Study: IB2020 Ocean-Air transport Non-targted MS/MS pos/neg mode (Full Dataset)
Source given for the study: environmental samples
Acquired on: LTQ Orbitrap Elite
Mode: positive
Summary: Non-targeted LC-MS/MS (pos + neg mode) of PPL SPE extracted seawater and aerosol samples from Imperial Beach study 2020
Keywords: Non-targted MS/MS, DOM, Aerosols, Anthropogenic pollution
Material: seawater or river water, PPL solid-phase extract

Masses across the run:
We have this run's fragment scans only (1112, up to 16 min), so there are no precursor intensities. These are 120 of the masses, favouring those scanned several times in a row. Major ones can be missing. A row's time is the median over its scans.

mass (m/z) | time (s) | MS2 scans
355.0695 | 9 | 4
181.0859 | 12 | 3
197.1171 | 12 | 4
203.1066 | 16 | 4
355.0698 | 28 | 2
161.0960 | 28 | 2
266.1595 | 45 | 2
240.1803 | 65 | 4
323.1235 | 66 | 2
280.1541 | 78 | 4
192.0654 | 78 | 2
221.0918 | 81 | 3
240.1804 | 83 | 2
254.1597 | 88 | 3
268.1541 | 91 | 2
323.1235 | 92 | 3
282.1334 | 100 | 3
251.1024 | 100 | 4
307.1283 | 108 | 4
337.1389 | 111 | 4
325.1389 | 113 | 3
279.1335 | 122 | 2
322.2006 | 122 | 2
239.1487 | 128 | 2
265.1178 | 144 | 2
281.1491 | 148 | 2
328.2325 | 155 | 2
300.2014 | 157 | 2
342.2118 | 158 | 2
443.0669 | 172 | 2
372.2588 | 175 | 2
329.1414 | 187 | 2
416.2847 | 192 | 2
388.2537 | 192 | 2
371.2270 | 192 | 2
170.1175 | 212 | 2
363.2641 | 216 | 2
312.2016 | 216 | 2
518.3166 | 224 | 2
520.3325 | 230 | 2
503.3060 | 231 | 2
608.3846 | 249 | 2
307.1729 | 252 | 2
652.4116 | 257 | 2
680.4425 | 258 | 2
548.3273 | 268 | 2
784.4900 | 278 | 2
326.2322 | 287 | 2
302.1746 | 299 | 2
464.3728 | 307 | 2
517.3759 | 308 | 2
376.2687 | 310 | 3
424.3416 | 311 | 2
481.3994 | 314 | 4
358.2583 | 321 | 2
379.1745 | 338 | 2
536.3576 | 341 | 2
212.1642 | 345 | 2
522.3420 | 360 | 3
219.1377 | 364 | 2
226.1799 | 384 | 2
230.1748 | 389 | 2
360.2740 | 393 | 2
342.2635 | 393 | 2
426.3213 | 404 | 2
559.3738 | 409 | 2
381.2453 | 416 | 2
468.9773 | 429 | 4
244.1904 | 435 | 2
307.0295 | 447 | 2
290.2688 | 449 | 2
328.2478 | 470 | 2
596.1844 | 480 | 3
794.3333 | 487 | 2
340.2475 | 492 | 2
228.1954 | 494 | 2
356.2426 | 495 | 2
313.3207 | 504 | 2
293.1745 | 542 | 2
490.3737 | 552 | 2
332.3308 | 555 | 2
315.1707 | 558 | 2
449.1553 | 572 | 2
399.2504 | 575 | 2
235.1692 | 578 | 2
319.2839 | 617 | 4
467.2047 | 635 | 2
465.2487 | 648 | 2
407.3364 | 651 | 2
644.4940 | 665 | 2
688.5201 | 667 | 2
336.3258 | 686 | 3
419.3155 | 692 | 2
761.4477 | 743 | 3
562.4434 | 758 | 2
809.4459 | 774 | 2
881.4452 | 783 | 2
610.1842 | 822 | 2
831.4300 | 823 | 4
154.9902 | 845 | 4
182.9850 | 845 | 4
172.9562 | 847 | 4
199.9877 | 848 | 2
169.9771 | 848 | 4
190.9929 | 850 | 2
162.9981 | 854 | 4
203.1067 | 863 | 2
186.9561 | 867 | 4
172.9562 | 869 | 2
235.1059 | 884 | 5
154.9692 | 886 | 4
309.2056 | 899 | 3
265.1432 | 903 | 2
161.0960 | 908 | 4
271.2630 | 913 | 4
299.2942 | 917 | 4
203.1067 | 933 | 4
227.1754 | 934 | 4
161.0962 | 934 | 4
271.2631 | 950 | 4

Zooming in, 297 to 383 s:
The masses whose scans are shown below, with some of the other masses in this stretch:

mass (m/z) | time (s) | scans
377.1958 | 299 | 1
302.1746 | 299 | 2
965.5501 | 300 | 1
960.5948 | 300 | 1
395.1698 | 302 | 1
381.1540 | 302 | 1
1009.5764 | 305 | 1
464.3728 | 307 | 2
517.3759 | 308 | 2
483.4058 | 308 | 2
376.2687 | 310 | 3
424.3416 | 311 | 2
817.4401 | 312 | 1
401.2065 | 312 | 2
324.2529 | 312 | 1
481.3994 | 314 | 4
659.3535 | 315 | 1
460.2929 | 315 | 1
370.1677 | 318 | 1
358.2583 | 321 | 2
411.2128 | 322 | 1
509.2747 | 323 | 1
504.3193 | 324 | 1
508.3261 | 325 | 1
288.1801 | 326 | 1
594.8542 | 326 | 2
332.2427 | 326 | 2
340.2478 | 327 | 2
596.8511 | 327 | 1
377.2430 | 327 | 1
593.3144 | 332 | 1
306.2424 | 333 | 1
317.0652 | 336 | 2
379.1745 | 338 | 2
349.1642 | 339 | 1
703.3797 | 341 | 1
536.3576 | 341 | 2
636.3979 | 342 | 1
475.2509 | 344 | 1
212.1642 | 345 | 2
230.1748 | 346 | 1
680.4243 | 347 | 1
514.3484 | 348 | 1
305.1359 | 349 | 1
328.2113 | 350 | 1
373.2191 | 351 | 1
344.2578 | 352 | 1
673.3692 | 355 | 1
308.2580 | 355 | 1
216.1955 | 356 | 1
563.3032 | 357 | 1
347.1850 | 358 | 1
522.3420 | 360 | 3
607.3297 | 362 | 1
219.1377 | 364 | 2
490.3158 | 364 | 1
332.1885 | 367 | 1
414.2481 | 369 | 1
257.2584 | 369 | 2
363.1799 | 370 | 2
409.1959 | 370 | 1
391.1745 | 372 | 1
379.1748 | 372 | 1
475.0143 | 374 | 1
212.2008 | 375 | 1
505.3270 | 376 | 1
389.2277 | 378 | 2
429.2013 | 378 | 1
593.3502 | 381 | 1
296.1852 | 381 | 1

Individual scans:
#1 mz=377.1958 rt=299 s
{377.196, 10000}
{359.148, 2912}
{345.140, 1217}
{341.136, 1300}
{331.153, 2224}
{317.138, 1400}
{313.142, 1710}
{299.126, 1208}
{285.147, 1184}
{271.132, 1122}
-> Tentative composition C21H29O6+.
Peak assignments:
  377.196 C21H29O6+ precursor
  331.153 C19H23O5+ (loss of C2H6O)
  313.142 C19H21O4+
  299.126 C18H19O4+
  285.147 C18H21O3+ (loss of C3H8O3)
  271.132 C17H19O3+

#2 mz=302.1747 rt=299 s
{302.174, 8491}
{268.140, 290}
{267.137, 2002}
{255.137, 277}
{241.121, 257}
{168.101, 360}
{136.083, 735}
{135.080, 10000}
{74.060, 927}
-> Composition C18H24NO3+; not identified further.
Peak assignments:
  302.174 C18H24NO3+ precursor
  267.137 C18H19O2+ (loss of H2O + NH3)
  135.080 C9H11O+
  74.060 C3H8NO+

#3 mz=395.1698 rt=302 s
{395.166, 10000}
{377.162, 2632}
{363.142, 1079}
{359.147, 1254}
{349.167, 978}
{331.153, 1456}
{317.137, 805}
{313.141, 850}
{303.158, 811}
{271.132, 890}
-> C20H27O8+; most likely C20H26O8 as [M+H]+. No structure assigned.
Peak assignments:
  395.166 C20H27O8+ precursor
  363.142 C19H23O7+ (loss of CH4O)
  359.147 C20H23O6+ (loss of 2 H2O)
  331.153 C19H23O5+ (loss of CH2O2 + H2O)
  317.137 C18H21O5+ (loss of C2H6O3)
  313.141 C19H21O4+
  303.158 C18H23O4+ (loss of C2H4O4)
  271.132 C17H19O3+

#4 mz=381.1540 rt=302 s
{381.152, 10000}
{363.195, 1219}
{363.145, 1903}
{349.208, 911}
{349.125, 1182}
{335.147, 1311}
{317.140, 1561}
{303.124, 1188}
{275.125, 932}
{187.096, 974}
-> C19H25O8+; most likely C19H24O8 as [M+H]+. No structure assigned.

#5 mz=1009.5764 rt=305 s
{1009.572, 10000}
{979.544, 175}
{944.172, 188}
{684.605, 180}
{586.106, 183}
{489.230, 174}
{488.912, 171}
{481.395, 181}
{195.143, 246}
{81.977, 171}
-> Tentative composition C44H90NaO23+. Another ion of the same compound would help confirm this.

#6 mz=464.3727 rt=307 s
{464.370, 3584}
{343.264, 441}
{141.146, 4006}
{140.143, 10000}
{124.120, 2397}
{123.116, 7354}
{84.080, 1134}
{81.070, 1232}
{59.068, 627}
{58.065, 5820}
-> Composition C28H50NO4+; not identified further.
Peak assignments:
  464.370 C28H50NO4+ precursor
  140.143 C9H18N+
  123.116 C9H15+
  84.080 C5H10N+
  81.070 C6H9+
  58.065 C3H8N+

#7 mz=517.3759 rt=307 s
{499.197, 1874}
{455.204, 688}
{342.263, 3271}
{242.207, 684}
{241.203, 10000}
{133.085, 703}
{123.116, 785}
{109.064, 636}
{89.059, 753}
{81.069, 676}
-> Small ions: 133.085 C6H13O3+, 123.116 C9H15+, 109.064 C7H9O+, 89.059 C4H9O2+, 81.069 C6H9+. No formula scored well. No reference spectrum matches.

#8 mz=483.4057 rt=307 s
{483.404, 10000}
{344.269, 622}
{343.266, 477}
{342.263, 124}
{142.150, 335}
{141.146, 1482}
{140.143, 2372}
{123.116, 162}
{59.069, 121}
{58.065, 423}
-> Tentative composition C28H53N2O4+. What was isolated is the M+2 isotope of that ion.

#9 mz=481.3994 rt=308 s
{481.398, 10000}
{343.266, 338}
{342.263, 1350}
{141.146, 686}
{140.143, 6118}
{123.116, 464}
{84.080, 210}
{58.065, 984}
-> Composition C28H53N2O4+; not identified further. Likely class: Fatty Acyls.
Peak assignments:
  481.398 C28H53N2O4+ precursor
  342.263 C19H36NO4+
  140.143 C9H18N+
  123.116 C9H15+
  58.065 C3H8N+

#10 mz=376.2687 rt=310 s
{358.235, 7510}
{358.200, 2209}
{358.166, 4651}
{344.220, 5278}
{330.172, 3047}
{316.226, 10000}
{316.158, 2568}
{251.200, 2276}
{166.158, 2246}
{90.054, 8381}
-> Tentative composition C19H38NO6+. This scan alone may not settle the call.

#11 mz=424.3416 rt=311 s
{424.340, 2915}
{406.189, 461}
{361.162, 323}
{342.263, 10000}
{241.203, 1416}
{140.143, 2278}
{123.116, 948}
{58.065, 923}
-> Composition C25H46NO4+; not identified further.
Peak assignments:
  424.340 C25H46NO4+ precursor
  342.263 C19H36NO4+ (loss of C6H10)
  140.143 C9H18N+
  123.116 C9H15+
  58.065 C3H8N+

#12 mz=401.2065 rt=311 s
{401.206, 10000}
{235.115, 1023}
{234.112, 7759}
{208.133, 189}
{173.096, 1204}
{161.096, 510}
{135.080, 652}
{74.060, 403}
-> C22H29N2O5+; most likely C22H28N2O5 as [M+H]+. No structure assigned.
Peak assignments:
  401.206 C22H29N2O5+ precursor
  234.112 C13H16NO3+
  173.096 C12H13O+
  161.096 C11H13O+
  135.080 C9H11O+
  74.060 C3H8NO+
Chance of each structure for C22H28N2O5 [M+H]+:
  CC(Cc1ccc(OCC2CNC(=O)O2)cc1)NCC(O)COc1ccccc1 (in silico) 0.20
  other 0.80

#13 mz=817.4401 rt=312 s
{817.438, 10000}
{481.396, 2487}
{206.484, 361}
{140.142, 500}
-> Tentative composition C35H70NaO19+. Another ion of the same compound would help confirm this.

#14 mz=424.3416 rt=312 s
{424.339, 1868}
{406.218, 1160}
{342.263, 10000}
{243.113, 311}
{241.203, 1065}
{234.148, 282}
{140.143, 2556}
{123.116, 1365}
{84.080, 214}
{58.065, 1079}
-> Composition C25H46NO4+; not identified further.
Peak assignments:
  424.339 C25H46NO4+ precursor
  342.263 C19H36NO4+ (loss of C6H10)
  140.143 C9H18N+
  123.116 C9H15+
  58.065 C3H8N+

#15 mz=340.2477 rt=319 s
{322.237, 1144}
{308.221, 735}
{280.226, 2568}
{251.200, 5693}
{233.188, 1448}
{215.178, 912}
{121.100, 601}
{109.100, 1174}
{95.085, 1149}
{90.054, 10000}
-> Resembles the [M+H]+ spectrum of FA 14:2 amide of alanine (m/z 296.2220); the precursor differs by +C2H4O. Formula C19H33NO4, [M+H]+. The link is tentative.
Peak assignments:
  251.200 C16H27O2+ (loss of C3H7NO2)
  233.188 C16H25O+
  121.100 C9H13+
  109.100 C8H13+
  95.085 C7H11+
  90.054 C3H8NO2+

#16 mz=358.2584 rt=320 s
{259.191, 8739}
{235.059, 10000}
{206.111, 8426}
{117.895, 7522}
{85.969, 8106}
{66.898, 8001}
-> Tentative composition C19H36NO5+. This scan alone may not settle the call.

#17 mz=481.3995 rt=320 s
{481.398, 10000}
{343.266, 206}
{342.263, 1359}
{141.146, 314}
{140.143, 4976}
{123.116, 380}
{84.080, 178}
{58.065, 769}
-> C28H53N2O4+; most likely C28H52N2O4 as [M+H]+. No structure assigned.
Peak assignments:
  481.398 C28H53N2O4+ precursor
  342.263 C19H36NO4+
  140.143 C9H18N+
  123.116 C9H15+
  58.065 C3H8N+

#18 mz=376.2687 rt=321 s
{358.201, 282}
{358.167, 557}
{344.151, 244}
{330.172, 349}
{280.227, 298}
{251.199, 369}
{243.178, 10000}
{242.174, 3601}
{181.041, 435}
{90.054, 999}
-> Composition C19H38NO6+; not identified further. This scan alone may not settle the call.

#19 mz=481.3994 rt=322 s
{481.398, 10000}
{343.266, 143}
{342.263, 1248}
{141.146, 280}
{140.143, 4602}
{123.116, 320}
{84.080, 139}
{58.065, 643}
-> Composition C28H53N2O4+; not identified further.
Peak assignments:
  481.398 C28H53N2O4+ precursor
  342.263 C19H36NO4+
  140.143 C9H18N+
  123.116 C9H15+
  58.065 C3H8N+

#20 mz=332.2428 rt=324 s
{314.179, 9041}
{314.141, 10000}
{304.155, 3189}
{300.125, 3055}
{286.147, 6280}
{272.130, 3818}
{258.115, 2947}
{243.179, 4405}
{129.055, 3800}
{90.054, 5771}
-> Small ions: 129.055 C6H9O3+, 90.054 C3H8NO2+. No formula scored well. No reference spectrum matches.

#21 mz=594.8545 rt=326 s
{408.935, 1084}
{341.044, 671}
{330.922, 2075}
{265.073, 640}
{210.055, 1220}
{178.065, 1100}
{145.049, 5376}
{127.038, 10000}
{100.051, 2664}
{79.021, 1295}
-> Small ions: 145.049 C6H9O4+, 127.038 C6H7O3+. No formula scored well. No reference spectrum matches.

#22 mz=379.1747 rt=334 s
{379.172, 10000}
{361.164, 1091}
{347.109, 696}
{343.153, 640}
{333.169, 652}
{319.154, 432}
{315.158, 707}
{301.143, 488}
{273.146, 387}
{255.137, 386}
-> C20H27O7+; most likely C20H26O7 as [M+H]+. No structure assigned.
Peak assignments:
  379.172 C20H27O7+ precursor
  343.153 C20H23O5+ (loss of 2 H2O)
  333.169 C19H25O5+ (loss of CH2O2)
  315.158 C19H23O4+ (loss of CH2O2 + H2O)
  255.137 C17H19O2+

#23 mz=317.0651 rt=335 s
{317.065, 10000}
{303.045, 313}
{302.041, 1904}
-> Composition C16H13O7+; not identified further.
Peak assignments:
  317.065 C16H13O7+ precursor
  302.041 C15H10O7+•

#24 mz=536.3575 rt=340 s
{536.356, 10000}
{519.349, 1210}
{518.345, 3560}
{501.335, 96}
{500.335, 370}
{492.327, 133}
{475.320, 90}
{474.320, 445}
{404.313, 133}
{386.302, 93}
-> Tentative composition C30H50NO7+.
Peak assignments:
  536.356 C30H50NO7+ precursor
  518.345 C30H48NO6+ (loss of H2O)
  500.335 C30H46NO5+ (loss of 2 H2O)
  474.320 C28H44NO5+ (loss of C2H6O2)

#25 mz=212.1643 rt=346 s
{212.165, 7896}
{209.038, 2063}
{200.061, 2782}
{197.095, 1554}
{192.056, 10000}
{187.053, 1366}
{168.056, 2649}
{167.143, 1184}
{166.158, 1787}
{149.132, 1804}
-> Tentative composition C12H22NO2+.

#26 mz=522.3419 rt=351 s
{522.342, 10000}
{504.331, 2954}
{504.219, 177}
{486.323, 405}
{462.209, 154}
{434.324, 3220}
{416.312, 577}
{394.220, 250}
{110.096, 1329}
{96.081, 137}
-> Tentative composition C29H48NO7+.
Peak assignments:
  522.342 C29H48NO7+ precursor
  504.331 C29H46NO6+ (loss of H2O)
  434.324 C26H44NO4+ (loss of C3H4O3)
  394.220 C21H32NO6+
  110.096 C7H12N+
  96.081 C6H10N+

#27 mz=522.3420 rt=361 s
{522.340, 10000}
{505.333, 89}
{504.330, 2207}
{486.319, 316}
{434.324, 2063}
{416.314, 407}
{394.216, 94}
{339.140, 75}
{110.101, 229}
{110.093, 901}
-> Tentative composition C29H48NO7+.
Peak assignments:
  522.340 C29H48NO7+ precursor
  504.330 C29H46NO6+ (loss of H2O)
  486.319 C29H44NO5+ (loss of 2 H2O)
  434.324 C26H44NO4+ (loss of C3H4O3)
  416.314 C26H42NO3+

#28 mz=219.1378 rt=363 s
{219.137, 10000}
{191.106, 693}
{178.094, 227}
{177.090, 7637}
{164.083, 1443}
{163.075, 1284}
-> Composition C14H19O2+; not identified further.
Peak assignments:
  219.137 C14H19O2+ precursor
  191.106 C12H15O2+ (loss of C2H4)
  177.090 C11H13O2+ (loss of C3H6)
  164.083 C10H12O2+•
  163.075 C10H11O2+ (loss of C4H8)
Chance of each structure for C14H18O2 [M+H]+:
  2,2,7,7-tetramethyl-3,6-dihydrofuro[3,2-g][1]benzofuran, CC1(C)Cc2ccc3c(c2O1)OC(C)(C)C3 0.20
  2,2-dimethyl-7-(2-methylprop-2-enoxy)-3H-1-benzofuran, C=C(C)COc1cccc2c1OC(C)(C)C2 0.17
  other 0.63

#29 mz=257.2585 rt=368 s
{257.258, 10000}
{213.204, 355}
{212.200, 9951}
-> C15H33N2O+; most likely C15H32N2O as [M+H]+. No structure assigned.
Peak assignments:
  257.258 C15H33N2O+ precursor
  212.200 C13H26NO+ (loss of C2H7N)
Chance of each structure for C15H32N2O [M+H]+:
  N-[3-(dimethylamino)propyl]decanamide, CCCCCCCCCC(=O)NCCCN(C)C 0.25
  N-[2-(dimethylamino)ethyl]undecanamide, CCCCCCCCCCC(=O)NCCN(C)C 0.07
  other 0.68

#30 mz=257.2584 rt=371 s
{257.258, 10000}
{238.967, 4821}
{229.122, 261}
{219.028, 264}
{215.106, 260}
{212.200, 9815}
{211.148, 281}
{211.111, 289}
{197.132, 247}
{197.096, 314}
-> C15H33N2O+; most likely C15H32N2O as [M+H]+. No structure assigned.
Peak assignments:
  257.258 C15H33N2O+ precursor
  212.200 C13H26NO+ (loss of C2H7N)
Chance of each structure for C15H32N2O [M+H]+:
  pemerid, CN(C)CCCOC1CC(C)(C)N(C)C(C)(C)C1 0.07
  N-[3-(dimethylamino)propyl]decanamide, CCCCCCCCCC(=O)NCCCN(C)C 0.05
  N-[2-(dimethylamino)ethyl]undecanamide, CCCCCCCCCCC(=O)NCCN(C)C 0.04
  other 0.84

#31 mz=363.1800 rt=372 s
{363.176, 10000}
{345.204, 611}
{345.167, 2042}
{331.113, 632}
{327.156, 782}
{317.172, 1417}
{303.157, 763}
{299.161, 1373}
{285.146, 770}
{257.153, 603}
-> Precursor loses H2O to 345.167, CH2O2 to 317.172, C2H4O2 to 303.157. No formula scored well. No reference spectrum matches.

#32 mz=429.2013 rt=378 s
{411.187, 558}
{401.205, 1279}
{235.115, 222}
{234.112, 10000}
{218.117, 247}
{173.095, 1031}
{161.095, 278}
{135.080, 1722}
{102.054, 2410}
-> C23H29N2O6+; most likely C23H28N2O6 as [M+H]+. No structure assigned.
Peak assignments:
  401.205 C22H29N2O5+ (loss of CO)
  234.112 C13H16NO3+
  173.095 C12H13O+
  135.080 C9H11O+
  102.054 C4H8NO2+
Chance of each structure for C23H28N2O6 [M+H]+:
  CC(C)(c1ccc(OCC(O)CNC=O)cc1)c1ccc(OCC2CNC(=O)O2)cc1 (in silico) 0.15
  other 0.85

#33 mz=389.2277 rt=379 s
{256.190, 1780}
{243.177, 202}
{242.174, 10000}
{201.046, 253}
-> Tentatively CCCCCCCCCC(=O)NC(CO)C(=O)NC(CCC(=O)O)C(=O)O or a related isomer (C18H32N2O7, [M+H]+). Likely class: Carboxylic acids and derivatives.
Peak assignments:
  256.190 C14H26NO3+
  242.174 C13H24NO3+

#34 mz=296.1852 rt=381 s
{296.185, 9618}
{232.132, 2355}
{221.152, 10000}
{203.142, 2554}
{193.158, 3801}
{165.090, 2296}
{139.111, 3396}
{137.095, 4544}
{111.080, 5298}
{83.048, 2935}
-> Composition C16H26NO4+; not identified further.
Peak assignments:
  296.185 C16H26NO4+ precursor
  232.132 C14H18NO2+
  221.152 C14H21O2+ (loss of C2H5NO2)
  203.142 C14H19O+ (loss of C2H7NO3)
  193.158 C13H21O+
  165.090 C10H13O2+
  139.111 C9H15O+
  137.095 C9H13O+
  111.080 C7H11O+
  83.048 C5H7O+

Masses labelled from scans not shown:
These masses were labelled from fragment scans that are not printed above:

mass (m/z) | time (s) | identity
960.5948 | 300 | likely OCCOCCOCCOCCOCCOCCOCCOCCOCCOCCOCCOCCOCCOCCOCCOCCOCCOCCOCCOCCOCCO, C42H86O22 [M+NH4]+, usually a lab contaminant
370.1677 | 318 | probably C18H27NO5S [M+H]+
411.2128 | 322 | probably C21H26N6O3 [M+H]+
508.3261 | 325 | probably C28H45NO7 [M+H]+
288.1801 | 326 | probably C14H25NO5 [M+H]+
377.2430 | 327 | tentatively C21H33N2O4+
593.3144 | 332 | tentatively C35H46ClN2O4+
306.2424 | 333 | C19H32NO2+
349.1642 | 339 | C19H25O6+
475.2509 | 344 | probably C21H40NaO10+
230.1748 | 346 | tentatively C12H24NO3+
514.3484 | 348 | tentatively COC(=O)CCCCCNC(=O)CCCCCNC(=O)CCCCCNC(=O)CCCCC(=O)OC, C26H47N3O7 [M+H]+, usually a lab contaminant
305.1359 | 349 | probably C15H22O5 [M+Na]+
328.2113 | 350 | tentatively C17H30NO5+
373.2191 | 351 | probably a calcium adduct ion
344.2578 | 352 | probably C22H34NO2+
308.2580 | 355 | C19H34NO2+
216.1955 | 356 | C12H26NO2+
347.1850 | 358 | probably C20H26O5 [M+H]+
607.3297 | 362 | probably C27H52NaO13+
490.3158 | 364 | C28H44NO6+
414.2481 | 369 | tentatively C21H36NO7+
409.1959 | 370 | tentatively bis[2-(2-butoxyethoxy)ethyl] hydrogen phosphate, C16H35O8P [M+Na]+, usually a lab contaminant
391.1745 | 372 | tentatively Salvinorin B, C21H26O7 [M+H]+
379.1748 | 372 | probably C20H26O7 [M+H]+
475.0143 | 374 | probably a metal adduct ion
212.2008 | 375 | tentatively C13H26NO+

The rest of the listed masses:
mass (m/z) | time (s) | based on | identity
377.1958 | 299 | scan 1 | tentatively C21H29O6+
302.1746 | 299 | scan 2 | C18H24NO3+
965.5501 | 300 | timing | probably [M+Na]+ of the molecule that gives 960.5948 (C42H86O22), usually a lab contaminant
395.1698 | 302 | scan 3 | probably C20H26O8 [M+H]+
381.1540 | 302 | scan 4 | probably C19H24O8 [M+H]+
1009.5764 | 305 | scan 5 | tentatively C44H90NaO23+, in a PEG-type series, so probably a contaminant
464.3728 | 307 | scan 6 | C28H50NO4+
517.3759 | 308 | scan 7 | no label
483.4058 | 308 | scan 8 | perhaps an isotope peak of C28H53N2O4+
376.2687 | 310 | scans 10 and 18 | tentatively C19H38NO6+
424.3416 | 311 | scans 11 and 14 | C25H46NO4+
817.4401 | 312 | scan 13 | tentatively C35H70NaO19+
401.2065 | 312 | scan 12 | probably C22H28N2O5 [M+H]+
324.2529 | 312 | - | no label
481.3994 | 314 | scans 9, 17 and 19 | probably C28H52N2O4 [M+H]+
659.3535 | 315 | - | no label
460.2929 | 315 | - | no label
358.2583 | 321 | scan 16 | tentatively C19H36NO5+
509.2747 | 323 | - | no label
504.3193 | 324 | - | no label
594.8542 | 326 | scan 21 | no label
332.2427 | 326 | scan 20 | no label
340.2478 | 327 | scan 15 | probably C19H33NO4 [M+H]+
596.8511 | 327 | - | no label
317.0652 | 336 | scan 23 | C16H13O7+
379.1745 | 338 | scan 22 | probably C20H26O7 [M+H]+
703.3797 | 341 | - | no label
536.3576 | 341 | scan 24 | tentatively C30H50NO7+
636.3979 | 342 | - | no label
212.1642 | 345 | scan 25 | tentatively C12H22NO2+
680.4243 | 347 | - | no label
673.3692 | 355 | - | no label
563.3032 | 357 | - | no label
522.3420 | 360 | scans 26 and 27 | tentatively C29H48NO7+
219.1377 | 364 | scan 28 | C14H19O2+
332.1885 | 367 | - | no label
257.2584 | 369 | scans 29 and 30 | probably C15H32N2O [M+H]+
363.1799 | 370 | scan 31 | no label
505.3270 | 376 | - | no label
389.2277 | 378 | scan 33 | tentatively CCCCCCCCCC(=O)NC(CO)C(=O)NC(CCC(=O)O)C(=O)O or an isomer, C18H32N2O7 [M+H]+
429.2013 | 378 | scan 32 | probably C23H28N2O6 [M+H]+
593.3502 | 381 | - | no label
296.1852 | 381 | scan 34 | C16H26NO4+

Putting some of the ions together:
- At 300 s, 2 masses probably come from one molecule, likely OCCOCCOCCOCCOCCOCCOCCOCCOCCOCCOCCOCCOCCOCCOCCOCCOCCOCCOCCOCCOCCO (C42H86O22), usually a lab contaminant: 960.5948 [M+NH4]+ and 965.5501 [M+Na]+.